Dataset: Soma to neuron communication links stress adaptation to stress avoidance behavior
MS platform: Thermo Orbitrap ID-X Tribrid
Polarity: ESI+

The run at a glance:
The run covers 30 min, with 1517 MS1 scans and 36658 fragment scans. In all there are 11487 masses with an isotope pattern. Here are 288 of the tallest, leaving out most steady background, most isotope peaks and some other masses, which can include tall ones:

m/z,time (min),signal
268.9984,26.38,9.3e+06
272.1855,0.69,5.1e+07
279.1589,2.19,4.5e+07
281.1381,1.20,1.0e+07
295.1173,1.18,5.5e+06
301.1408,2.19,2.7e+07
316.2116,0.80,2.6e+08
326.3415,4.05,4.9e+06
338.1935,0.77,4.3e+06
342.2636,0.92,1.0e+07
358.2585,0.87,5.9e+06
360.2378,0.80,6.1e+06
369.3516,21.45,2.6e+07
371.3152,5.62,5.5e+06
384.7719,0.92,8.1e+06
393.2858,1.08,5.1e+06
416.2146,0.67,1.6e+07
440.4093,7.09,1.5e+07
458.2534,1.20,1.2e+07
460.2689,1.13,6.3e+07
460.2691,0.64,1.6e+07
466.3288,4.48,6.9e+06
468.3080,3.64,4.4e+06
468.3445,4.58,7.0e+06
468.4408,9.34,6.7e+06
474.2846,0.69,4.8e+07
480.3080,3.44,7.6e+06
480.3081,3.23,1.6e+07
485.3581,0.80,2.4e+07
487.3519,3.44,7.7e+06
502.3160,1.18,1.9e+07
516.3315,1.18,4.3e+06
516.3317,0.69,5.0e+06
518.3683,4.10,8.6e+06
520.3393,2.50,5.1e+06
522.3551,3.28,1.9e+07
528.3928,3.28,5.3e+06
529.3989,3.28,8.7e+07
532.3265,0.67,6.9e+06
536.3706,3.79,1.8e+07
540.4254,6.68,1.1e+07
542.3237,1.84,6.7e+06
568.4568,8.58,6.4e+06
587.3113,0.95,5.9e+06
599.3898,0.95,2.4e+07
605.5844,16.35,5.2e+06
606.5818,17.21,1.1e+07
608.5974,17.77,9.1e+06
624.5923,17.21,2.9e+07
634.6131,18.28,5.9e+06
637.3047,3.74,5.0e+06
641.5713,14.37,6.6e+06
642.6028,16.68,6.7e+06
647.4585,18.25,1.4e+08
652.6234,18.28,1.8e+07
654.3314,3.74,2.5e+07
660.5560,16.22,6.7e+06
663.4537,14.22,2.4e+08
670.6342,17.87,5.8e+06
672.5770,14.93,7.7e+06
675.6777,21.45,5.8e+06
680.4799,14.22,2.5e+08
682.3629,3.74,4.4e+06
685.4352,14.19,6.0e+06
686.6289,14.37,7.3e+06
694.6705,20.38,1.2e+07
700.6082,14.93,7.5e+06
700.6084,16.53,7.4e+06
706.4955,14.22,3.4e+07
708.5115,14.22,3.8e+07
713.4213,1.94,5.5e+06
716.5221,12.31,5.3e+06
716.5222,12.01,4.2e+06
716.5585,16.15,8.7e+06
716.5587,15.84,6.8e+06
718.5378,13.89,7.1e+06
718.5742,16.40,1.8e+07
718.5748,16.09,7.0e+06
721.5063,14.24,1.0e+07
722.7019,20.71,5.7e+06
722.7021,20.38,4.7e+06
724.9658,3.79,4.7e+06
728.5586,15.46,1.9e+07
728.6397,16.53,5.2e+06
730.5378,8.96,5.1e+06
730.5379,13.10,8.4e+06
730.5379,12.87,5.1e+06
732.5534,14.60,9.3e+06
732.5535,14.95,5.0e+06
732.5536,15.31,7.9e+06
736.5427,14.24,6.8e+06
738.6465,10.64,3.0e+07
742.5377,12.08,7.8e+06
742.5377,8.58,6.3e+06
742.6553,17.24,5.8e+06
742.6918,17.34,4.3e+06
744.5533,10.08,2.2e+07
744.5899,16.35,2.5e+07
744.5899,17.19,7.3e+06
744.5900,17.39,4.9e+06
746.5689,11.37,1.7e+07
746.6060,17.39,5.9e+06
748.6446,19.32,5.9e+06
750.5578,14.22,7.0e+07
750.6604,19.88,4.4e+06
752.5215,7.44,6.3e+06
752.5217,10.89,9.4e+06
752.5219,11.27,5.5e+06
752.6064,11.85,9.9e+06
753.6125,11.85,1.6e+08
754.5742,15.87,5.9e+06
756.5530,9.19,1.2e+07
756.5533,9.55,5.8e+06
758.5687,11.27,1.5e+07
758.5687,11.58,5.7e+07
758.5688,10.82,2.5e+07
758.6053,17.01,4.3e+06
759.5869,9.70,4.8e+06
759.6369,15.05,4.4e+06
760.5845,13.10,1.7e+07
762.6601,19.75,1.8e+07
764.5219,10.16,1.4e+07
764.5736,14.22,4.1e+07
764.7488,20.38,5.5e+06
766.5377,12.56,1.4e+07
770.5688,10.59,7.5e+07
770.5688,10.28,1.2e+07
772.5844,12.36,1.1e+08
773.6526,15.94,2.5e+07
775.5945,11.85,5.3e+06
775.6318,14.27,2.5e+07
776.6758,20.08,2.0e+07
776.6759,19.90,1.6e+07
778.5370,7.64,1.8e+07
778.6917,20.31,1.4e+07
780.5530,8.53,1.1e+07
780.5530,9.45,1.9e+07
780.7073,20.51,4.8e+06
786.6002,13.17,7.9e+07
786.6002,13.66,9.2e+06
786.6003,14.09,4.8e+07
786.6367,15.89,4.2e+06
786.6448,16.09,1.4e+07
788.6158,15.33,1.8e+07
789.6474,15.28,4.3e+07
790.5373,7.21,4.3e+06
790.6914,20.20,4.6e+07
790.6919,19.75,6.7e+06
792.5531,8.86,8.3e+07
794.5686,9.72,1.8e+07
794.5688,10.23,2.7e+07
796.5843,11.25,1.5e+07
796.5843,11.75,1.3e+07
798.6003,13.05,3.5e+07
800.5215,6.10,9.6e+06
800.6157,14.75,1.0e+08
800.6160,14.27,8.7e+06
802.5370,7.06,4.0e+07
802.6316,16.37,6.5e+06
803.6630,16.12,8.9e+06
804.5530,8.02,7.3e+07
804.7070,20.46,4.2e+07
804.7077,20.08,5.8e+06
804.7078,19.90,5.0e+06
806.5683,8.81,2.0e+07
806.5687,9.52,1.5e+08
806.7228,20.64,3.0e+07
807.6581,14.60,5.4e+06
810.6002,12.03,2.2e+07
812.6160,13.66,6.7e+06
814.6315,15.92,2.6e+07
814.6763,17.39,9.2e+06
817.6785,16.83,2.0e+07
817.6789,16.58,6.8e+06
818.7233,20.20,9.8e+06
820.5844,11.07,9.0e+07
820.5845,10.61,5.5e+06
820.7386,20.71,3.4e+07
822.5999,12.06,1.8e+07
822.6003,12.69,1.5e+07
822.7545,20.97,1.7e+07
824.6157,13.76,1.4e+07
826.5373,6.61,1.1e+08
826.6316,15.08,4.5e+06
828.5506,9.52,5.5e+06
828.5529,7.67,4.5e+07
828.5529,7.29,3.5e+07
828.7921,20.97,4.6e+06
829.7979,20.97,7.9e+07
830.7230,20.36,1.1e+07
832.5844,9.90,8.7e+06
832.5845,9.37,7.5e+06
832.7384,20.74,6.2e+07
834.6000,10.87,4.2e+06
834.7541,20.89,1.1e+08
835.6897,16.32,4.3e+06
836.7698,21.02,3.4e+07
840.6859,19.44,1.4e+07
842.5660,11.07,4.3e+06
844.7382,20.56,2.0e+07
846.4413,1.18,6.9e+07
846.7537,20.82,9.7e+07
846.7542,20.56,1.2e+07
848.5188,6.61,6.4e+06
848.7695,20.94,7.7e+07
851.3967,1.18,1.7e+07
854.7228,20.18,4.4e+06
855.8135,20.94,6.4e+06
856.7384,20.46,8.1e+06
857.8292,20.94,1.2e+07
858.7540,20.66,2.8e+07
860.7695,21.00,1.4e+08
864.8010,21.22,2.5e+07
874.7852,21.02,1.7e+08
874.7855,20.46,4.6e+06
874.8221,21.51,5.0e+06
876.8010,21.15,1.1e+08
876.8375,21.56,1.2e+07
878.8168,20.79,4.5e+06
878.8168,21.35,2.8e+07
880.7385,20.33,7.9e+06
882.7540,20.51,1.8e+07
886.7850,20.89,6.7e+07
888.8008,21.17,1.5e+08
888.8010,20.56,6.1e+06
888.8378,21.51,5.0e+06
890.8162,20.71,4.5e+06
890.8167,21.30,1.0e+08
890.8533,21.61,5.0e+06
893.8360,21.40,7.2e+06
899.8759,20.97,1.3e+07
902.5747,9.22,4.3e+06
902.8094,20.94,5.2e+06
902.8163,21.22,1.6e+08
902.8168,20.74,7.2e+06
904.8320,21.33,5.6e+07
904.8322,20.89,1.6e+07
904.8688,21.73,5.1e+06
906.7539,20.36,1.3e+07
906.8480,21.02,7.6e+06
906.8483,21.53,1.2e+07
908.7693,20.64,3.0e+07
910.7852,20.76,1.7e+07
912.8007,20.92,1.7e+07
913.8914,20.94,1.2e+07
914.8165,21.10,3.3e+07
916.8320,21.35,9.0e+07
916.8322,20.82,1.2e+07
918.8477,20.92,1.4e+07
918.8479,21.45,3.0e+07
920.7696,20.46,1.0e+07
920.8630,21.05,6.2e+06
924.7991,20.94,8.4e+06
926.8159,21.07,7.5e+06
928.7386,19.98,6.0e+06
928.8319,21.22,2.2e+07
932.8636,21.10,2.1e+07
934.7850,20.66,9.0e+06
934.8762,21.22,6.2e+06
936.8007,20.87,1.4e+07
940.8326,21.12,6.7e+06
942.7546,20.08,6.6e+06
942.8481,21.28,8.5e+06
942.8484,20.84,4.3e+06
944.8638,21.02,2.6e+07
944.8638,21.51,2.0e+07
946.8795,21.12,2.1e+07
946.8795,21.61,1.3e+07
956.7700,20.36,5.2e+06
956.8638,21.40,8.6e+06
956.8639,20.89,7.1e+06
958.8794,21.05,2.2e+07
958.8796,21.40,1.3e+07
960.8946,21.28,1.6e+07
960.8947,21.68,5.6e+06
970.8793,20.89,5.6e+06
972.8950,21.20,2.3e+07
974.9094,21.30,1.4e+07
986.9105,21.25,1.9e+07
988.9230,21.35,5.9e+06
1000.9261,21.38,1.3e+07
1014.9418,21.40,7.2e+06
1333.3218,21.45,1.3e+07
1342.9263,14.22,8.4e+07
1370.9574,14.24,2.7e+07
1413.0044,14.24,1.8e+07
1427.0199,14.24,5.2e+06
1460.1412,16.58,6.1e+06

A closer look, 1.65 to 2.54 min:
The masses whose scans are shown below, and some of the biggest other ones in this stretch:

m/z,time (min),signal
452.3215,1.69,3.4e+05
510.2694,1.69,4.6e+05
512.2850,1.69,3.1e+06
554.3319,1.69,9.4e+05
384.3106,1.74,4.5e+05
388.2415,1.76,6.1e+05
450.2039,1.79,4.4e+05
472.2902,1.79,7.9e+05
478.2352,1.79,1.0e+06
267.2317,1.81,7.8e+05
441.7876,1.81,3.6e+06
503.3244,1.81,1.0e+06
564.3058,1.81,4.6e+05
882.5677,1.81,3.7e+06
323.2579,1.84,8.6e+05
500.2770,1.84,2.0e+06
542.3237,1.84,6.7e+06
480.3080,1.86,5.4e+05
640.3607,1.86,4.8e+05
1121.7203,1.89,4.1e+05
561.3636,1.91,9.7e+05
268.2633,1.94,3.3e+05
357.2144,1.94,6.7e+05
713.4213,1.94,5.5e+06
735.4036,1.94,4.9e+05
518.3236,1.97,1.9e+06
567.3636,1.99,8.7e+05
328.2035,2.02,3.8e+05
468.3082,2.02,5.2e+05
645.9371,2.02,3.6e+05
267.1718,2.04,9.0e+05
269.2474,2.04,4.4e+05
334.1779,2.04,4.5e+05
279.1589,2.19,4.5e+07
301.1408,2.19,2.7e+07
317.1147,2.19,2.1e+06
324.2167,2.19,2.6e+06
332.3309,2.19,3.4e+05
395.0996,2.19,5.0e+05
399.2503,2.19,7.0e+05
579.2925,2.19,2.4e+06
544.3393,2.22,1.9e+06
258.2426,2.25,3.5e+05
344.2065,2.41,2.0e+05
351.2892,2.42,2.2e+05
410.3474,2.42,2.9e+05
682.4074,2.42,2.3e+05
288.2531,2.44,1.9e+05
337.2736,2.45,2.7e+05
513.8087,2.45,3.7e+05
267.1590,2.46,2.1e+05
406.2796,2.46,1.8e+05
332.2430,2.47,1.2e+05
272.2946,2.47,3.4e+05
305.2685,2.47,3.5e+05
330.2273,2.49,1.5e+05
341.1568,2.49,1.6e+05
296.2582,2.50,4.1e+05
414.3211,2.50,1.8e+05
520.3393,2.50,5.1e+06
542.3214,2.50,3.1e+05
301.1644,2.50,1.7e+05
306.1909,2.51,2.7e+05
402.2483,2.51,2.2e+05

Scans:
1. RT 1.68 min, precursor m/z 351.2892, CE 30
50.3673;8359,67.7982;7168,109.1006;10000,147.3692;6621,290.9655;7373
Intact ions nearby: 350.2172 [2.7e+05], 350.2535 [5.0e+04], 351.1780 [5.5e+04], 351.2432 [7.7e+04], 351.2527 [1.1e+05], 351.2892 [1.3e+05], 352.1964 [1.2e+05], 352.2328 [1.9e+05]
Tentative composition C22H39O3+. A better scan would help confirm this. Much of the strong signal is not assigned to this ion. The spectrum may be mixed.

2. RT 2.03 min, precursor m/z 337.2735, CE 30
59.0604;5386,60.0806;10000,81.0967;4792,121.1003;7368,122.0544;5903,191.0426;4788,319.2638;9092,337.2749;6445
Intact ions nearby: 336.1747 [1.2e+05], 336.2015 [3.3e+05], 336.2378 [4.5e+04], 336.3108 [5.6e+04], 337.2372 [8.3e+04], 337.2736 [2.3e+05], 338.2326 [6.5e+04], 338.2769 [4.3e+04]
Composition C21H37O3+; not identified further. A better scan would help confirm this. Much of the strong signal is not assigned to this ion. The spectrum may be mixed.

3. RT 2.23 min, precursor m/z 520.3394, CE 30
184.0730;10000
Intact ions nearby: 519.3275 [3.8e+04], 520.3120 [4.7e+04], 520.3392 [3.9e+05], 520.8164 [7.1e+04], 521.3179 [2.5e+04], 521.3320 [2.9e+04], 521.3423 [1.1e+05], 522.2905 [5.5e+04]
lysophosphatidylcholine; LPC 18:2; C26H50NO7P; [M+H]+. The chain is known only by its carbons and double bonds.
Peak formulas, by exact mass: 184.0730 C5H15NO4P+

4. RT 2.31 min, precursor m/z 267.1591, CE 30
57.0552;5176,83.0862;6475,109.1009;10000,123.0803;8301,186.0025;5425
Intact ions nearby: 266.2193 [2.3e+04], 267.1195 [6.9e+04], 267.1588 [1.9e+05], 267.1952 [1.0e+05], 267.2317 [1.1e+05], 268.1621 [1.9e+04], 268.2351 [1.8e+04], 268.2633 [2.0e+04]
Composition C15H23O4+; not identified further.
Peak formulas, by exact mass: 83.0862 C6H11+; 109.1009 C8H13+; 123.0803 C8H11O+

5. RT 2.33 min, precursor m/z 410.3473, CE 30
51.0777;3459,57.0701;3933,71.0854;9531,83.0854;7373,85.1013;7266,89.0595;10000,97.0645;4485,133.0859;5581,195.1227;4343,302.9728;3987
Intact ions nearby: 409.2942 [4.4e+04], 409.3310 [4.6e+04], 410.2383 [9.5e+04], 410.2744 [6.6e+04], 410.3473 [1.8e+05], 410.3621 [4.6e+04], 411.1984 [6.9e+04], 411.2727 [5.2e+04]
Ion C21H48NO6+, likely [M+NH4]+ of C21H44O6; structure open. Class: Organooxygen compounds.
Peak formulas, by exact mass: 57.0701 C4H9+; 71.0854 C5H11+; 83.0854 C6H11+; 85.1013 C6H13+; 97.0645 C6H9O+; 195.1227 C8H19O5+
Candidates for C21H44O6 [M+NH4]+, with the chance of each: 9% CCCCCCCCCCOCC(C)OCCOCCOCCOCCO (in silico); 5% CCCCCCCCCCOCCCOCCOCCOCCOCCO (in silico); 86% something else

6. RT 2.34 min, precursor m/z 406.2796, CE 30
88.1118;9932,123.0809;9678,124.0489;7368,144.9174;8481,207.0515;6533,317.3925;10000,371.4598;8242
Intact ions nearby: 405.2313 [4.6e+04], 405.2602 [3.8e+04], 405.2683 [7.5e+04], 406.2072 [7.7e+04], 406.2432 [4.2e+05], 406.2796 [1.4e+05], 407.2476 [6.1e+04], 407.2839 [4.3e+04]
Tentative composition C20H40NO7+. A better scan would help confirm this. Much of the strong signal is not assigned to this ion. The spectrum may be mixed.

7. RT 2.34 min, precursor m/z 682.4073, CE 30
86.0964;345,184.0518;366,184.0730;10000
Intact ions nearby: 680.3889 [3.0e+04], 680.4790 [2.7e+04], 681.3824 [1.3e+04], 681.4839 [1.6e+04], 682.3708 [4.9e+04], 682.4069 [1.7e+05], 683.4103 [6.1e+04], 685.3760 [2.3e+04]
Formula candidates: C36H61NO9P+, score 0.84. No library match.

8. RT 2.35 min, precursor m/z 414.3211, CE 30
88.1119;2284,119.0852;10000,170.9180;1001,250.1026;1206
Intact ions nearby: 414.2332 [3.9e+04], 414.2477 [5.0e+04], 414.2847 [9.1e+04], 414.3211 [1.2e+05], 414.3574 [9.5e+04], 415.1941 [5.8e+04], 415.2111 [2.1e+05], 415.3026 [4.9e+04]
Tentative composition C23H44NO5+. The spectrum may be mixed.
Peak formulas, by exact mass: 88.1119 C5H14N+; 119.0852 C9H11+

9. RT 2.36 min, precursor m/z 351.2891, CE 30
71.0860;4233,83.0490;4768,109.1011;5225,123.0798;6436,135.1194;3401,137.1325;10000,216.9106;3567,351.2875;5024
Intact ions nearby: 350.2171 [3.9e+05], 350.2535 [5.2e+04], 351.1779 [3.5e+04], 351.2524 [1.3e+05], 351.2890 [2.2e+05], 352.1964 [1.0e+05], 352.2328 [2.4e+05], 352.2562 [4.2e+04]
Tentative composition C22H39O3+. The spectrum may be mixed.
Peak formulas, by exact mass: 71.0860 C5H11+; 83.0490 C5H7O+; 109.1011 C8H13+; 123.0798 C8H11O+; 137.1325 C10H17+; 351.2875 C22H39O3+ precursor
Candidates for C22H38O3 [M+H]+, with the chance of each: 10% Tornabeatin A, CCCCCCC=CCCCCCCCC=C1CC(C)(CO)OC1=O; 5% C=CC(C)(CCC=C(C)C)OC(=O)CC1(C)CCC(C(C)C)C(O)C1; 85% something else

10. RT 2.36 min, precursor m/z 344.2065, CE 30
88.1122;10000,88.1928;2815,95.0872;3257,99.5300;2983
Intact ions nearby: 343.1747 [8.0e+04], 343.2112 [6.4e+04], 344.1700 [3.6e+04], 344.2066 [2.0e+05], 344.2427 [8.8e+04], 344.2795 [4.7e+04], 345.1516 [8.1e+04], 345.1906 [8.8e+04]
Tentative composition C17H30NO6+. This ion alone may not settle the call. The spectrum may be mixed.
Peak formulas, by exact mass: 88.1122 C5H14N+

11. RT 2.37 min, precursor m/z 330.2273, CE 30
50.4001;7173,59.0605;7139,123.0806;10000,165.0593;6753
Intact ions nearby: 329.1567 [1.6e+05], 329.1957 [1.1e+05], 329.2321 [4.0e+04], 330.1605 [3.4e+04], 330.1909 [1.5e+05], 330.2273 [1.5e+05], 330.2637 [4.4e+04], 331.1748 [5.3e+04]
Tentative composition C17H32NO5+. Much of the strong signal is not assigned to this ion. The spectrum may be mixed.

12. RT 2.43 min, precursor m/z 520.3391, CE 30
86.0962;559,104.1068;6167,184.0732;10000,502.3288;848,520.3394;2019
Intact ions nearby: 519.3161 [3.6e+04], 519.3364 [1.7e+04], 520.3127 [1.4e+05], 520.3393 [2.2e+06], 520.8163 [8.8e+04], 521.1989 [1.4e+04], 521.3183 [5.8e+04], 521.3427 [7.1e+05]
Level 3: LPC 18:2 | C26H50NO7P | [M+H]+. The chain is known only by its carbons and double bonds.
Peak formulas, by exact mass: 86.0962 C5H12N+; 104.1068 C5H14NO+; 184.0732 C5H15NO4P+; 502.3288 C26H49NO6P+ (loss of H2O); 520.3394 C26H51NO7P+ precursor

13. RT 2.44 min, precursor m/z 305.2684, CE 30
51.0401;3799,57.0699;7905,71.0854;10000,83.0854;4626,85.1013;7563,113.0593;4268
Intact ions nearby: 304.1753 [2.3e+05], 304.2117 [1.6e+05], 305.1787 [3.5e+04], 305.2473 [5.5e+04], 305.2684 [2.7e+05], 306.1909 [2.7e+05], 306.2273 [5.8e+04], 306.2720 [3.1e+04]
Ion C17H37O4+, likely [M+H]+ of C17H36O4; structure open. Class: Organooxygen compounds.
Peak formulas, by exact mass: 57.0699 C4H9+; 71.0854 C5H11+; 83.0854 C6H11+; 85.1013 C6H13+; 113.0593 C6H9O2+
Candidates for C17H36O4 [M+H]+, with the chance of each: 17% 2-[2-(2-undecoxyethoxy)ethoxy]ethanol, CCCCCCCCCCCOCCOCCOCCO; 13% 2-[2-[2-(8-methyldecoxy)ethoxy]ethoxy]ethanol, CCC(C)CCCCCCCOCCOCCOCCO; 70% something else

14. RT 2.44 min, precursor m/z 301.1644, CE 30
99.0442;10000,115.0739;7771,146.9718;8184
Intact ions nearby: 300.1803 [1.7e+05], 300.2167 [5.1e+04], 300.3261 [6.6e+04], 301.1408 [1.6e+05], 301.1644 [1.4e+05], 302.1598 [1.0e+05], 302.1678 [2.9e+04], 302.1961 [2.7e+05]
Tentative composition C15H25O6+. This ion alone may not settle the call. The spectrum may be mixed.

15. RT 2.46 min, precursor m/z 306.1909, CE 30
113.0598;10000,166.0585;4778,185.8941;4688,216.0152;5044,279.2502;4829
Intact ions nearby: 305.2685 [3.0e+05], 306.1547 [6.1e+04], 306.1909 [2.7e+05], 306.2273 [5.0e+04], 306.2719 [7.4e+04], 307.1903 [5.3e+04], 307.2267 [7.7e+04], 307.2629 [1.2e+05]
Composition C14H28NO6+; not identified further. A better scan would help confirm this. Much of the strong signal is not assigned to this ion.

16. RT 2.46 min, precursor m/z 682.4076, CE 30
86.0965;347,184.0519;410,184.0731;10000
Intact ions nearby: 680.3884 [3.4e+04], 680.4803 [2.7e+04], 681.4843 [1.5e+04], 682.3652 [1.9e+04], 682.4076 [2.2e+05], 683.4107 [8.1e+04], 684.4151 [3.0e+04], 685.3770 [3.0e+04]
Tentatively the lipid PS 30:4 (C36H62NO10P, [M+H-H2O]+). A better scan would help confirm this.
Peak formulas, by exact mass: 184.0731 C5H15NO4P+

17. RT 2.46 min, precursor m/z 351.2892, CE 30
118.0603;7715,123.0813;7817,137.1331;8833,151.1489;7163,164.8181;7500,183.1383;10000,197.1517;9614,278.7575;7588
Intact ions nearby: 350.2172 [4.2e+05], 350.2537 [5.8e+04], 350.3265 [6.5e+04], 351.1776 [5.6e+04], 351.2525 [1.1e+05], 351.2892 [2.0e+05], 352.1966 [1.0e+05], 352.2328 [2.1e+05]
Tentative composition C22H39O3+. The spectrum may be mixed.

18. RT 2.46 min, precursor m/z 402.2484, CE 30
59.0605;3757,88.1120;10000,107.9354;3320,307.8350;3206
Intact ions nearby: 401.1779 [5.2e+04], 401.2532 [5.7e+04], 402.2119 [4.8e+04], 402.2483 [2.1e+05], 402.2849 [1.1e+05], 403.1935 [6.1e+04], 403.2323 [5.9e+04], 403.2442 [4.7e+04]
Tentative composition C20H36NO7+. A better scan would help confirm this. Much of the strong signal is not assigned to this ion. The spectrum may be mixed.

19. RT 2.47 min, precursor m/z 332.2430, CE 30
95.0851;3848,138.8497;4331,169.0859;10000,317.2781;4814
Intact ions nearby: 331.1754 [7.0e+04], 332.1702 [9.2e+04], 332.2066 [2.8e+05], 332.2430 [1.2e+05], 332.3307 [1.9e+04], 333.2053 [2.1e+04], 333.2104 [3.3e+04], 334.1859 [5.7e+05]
Tentative composition C17H34NO5+. The spectrum may be mixed.
Peak formulas, by exact mass: 95.0851 C7H11+; 169.0859 C9H13O3+

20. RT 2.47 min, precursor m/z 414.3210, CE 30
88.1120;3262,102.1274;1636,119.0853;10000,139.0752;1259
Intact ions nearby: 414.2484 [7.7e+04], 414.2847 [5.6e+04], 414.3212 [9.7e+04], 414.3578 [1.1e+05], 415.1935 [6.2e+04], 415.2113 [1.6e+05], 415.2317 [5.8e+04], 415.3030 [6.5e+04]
Tentative composition C23H44NO5+. The spectrum may be mixed.
Peak formulas, by exact mass: 88.1120 C5H14N+; 102.1274 C6H16N+; 119.0853 C9H11+; 139.0752 C8H11O2+

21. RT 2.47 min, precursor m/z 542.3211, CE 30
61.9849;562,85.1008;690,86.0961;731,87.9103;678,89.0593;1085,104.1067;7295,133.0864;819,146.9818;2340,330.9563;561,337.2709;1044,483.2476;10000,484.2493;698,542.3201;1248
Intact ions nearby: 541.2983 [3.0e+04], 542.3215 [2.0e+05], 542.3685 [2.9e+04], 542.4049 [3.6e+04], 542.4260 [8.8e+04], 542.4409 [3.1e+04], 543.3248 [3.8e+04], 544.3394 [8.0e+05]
This mass peaks at the same time as that of scan 3, and together they fit one molecule, C26H50NO7P, as [M+H]+ there and [M+Na]+ here. So this ion is probably C26H50NNaO7P+.
Peak formulas, by exact mass: 85.1008 C6H13+; 86.0961 C5H12N+; 104.1067 C5H14NO+; 146.9818 C2H5NaO4P+; 337.2709 C19H38NaO3+; 483.2476 C23H41NaO7P+ (loss of C3H9N); 542.3201 C26H50NNaO7P+ precursor

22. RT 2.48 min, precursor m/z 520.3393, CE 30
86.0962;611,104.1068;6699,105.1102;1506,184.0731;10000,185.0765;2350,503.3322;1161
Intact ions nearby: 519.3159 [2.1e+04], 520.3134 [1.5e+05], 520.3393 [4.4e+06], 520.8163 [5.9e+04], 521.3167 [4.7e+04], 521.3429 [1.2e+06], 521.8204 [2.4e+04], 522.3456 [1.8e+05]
LPC 18:2, C26H50NO7P, [M+H]+; lysophosphatidylcholine by its class-specific fragments.
Peak formulas, by exact mass: 86.0962 C5H12N+; 104.1068 C5H14NO+; 184.0731 C5H15NO4P+

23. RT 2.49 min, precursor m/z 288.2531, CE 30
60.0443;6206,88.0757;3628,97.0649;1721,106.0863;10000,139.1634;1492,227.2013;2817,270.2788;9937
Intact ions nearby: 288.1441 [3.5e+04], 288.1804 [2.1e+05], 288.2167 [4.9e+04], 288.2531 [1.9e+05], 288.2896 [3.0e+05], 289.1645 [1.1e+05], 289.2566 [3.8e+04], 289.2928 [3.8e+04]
[M+H]+ of C16H33NO3; probably Lauryl diethanolamide, CCCCCCCCCCCC(=O)N(CCO)CCO or a near isomer. Class: Fatty Acyls. The spectrum may be mixed.
Peak formulas, by exact mass: 60.0443 C2H6NO+; 88.0757 C4H10NO+; 97.0649 C6H9O+; 106.0863 C4H12NO2+

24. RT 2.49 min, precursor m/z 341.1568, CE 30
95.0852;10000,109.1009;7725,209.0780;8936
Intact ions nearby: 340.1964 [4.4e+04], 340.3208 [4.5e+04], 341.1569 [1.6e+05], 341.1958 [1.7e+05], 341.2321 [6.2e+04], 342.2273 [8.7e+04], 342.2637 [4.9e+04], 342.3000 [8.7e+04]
Composition C15H26NaO7+; not identified further. This ion alone may not settle the call.
Peak formulas, by exact mass: 95.0852 C7H11+; 109.1009 C8H13+; 209.0780 C9H14NaO4+

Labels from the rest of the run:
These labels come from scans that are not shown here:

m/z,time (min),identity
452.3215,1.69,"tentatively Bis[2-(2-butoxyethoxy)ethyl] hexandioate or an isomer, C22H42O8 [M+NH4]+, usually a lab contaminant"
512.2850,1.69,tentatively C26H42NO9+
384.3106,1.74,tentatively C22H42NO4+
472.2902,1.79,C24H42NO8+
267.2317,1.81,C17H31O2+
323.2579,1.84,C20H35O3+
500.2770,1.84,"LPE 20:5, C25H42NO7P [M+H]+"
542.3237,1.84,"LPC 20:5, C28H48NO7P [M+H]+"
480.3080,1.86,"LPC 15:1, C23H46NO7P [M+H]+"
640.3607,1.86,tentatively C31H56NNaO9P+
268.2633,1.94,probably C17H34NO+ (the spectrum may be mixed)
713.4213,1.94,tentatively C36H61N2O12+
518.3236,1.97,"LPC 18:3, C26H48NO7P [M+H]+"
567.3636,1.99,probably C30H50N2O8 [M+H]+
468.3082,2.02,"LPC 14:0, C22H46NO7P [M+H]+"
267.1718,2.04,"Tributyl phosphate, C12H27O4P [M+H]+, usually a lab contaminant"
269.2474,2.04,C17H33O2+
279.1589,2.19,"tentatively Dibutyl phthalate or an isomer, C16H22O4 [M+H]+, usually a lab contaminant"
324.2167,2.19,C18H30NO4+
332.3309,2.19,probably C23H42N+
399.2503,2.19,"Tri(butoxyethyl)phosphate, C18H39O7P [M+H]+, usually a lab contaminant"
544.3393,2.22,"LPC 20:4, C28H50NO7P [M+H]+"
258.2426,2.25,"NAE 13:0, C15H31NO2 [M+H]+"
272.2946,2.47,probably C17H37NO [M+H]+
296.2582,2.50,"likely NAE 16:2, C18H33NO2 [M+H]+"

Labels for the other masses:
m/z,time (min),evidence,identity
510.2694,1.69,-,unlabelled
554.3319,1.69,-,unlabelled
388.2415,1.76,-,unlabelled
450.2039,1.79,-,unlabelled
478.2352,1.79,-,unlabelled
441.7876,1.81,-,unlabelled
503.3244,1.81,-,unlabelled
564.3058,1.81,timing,probably [M+Na]+ of the molecule that gives 542.3237 (LPC 20:5)
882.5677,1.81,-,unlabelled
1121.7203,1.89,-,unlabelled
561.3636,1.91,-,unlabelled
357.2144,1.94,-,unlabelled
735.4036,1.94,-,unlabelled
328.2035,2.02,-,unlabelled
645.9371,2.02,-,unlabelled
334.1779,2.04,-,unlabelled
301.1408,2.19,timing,"probably [M+Na]+ of the molecule that gives 279.1589 (tentatively Dibutyl phthalate or an isomer), usually a lab contaminant"
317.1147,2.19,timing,"probably [M+K]+ of the molecule that gives 279.1589 (tentatively Dibutyl phthalate or an isomer), usually a lab contaminant"
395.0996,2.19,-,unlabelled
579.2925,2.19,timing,"probably [2M+Na]+ of the molecule that gives 279.1589 (tentatively Dibutyl phthalate or an isomer), usually a lab contaminant"
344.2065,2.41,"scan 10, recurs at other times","tentatively C17H30NO6+ (the spectrum may be mixed) (perhaps background, or a peak's tail)"
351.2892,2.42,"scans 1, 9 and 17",tentatively C22H39O3+ (the spectrum may be mixed)
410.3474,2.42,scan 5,probably C21H44O6 [M+NH4]+
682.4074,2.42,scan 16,"tentatively PS 30:4, C36H62NO10P [M+H-H2O]+"
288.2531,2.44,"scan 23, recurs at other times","likely Lauryl diethanolamide or an isomer, C16H33NO3 [M+H]+ (the spectrum may be mixed), usually a lab contaminant (perhaps background, or a peak's tail)"
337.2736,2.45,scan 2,probably C21H37O3+ (the spectrum may be mixed)
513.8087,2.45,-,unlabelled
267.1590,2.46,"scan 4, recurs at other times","C15H23O4+ (perhaps background, or a peak's tail)"
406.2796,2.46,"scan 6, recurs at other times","tentatively C20H40NO7+ (the spectrum may be mixed) (perhaps background, or a peak's tail)"
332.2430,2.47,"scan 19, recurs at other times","tentatively C17H34NO5+ (the spectrum may be mixed) (perhaps background, or a peak's tail)"
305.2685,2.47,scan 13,probably C17H36O4 [M+H]+
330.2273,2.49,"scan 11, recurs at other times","tentatively C17H32NO5+ (the spectrum may be mixed) (perhaps background, or a peak's tail)"
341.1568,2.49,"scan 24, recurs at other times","probably C15H26NaO7+ (perhaps background, or a peak's tail)"
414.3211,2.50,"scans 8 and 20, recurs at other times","tentatively C23H44NO5+ (the spectrum may be mixed) (perhaps background, or a peak's tail)"
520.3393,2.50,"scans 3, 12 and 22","LPC 18:2, C26H50NO7P [M+H]+"
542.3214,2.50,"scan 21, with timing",probably [M+Na]+ of the molecule that gives 520.3393 (LPC 18:2)
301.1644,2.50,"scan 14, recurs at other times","tentatively C15H25O6+ (the spectrum may be mixed) (perhaps background, or a peak's tail)"
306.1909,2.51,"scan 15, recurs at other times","probably C14H28NO6+ (the spectrum may be mixed) (perhaps background, or a peak's tail)"
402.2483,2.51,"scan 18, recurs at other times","tentatively C20H36NO7+ (the spectrum may be mixed) (perhaps background, or a peak's tail)"

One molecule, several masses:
- At 1.84 min, 2 masses probably come from one molecule, LPC 20:5 (C28H48NO7P): 542.3237 [M+H]+ and 564.3058 [M+Na]+.
- At 2.19 min, 4 masses probably come from one molecule, tentatively Dibutyl phthalate or an isomer (C16H22O4), usually a lab contaminant: 279.1589 [M+H]+, 301.1408 [M+Na]+, 317.1147 [M+K]+ and 579.2925 [2M+Na]+.
- At 2.50 min, 2 masses probably come from one molecule, LPC 18:2 (C26H50NO7P): 520.3393 [M+H]+ and 542.3214 [M+Na]+.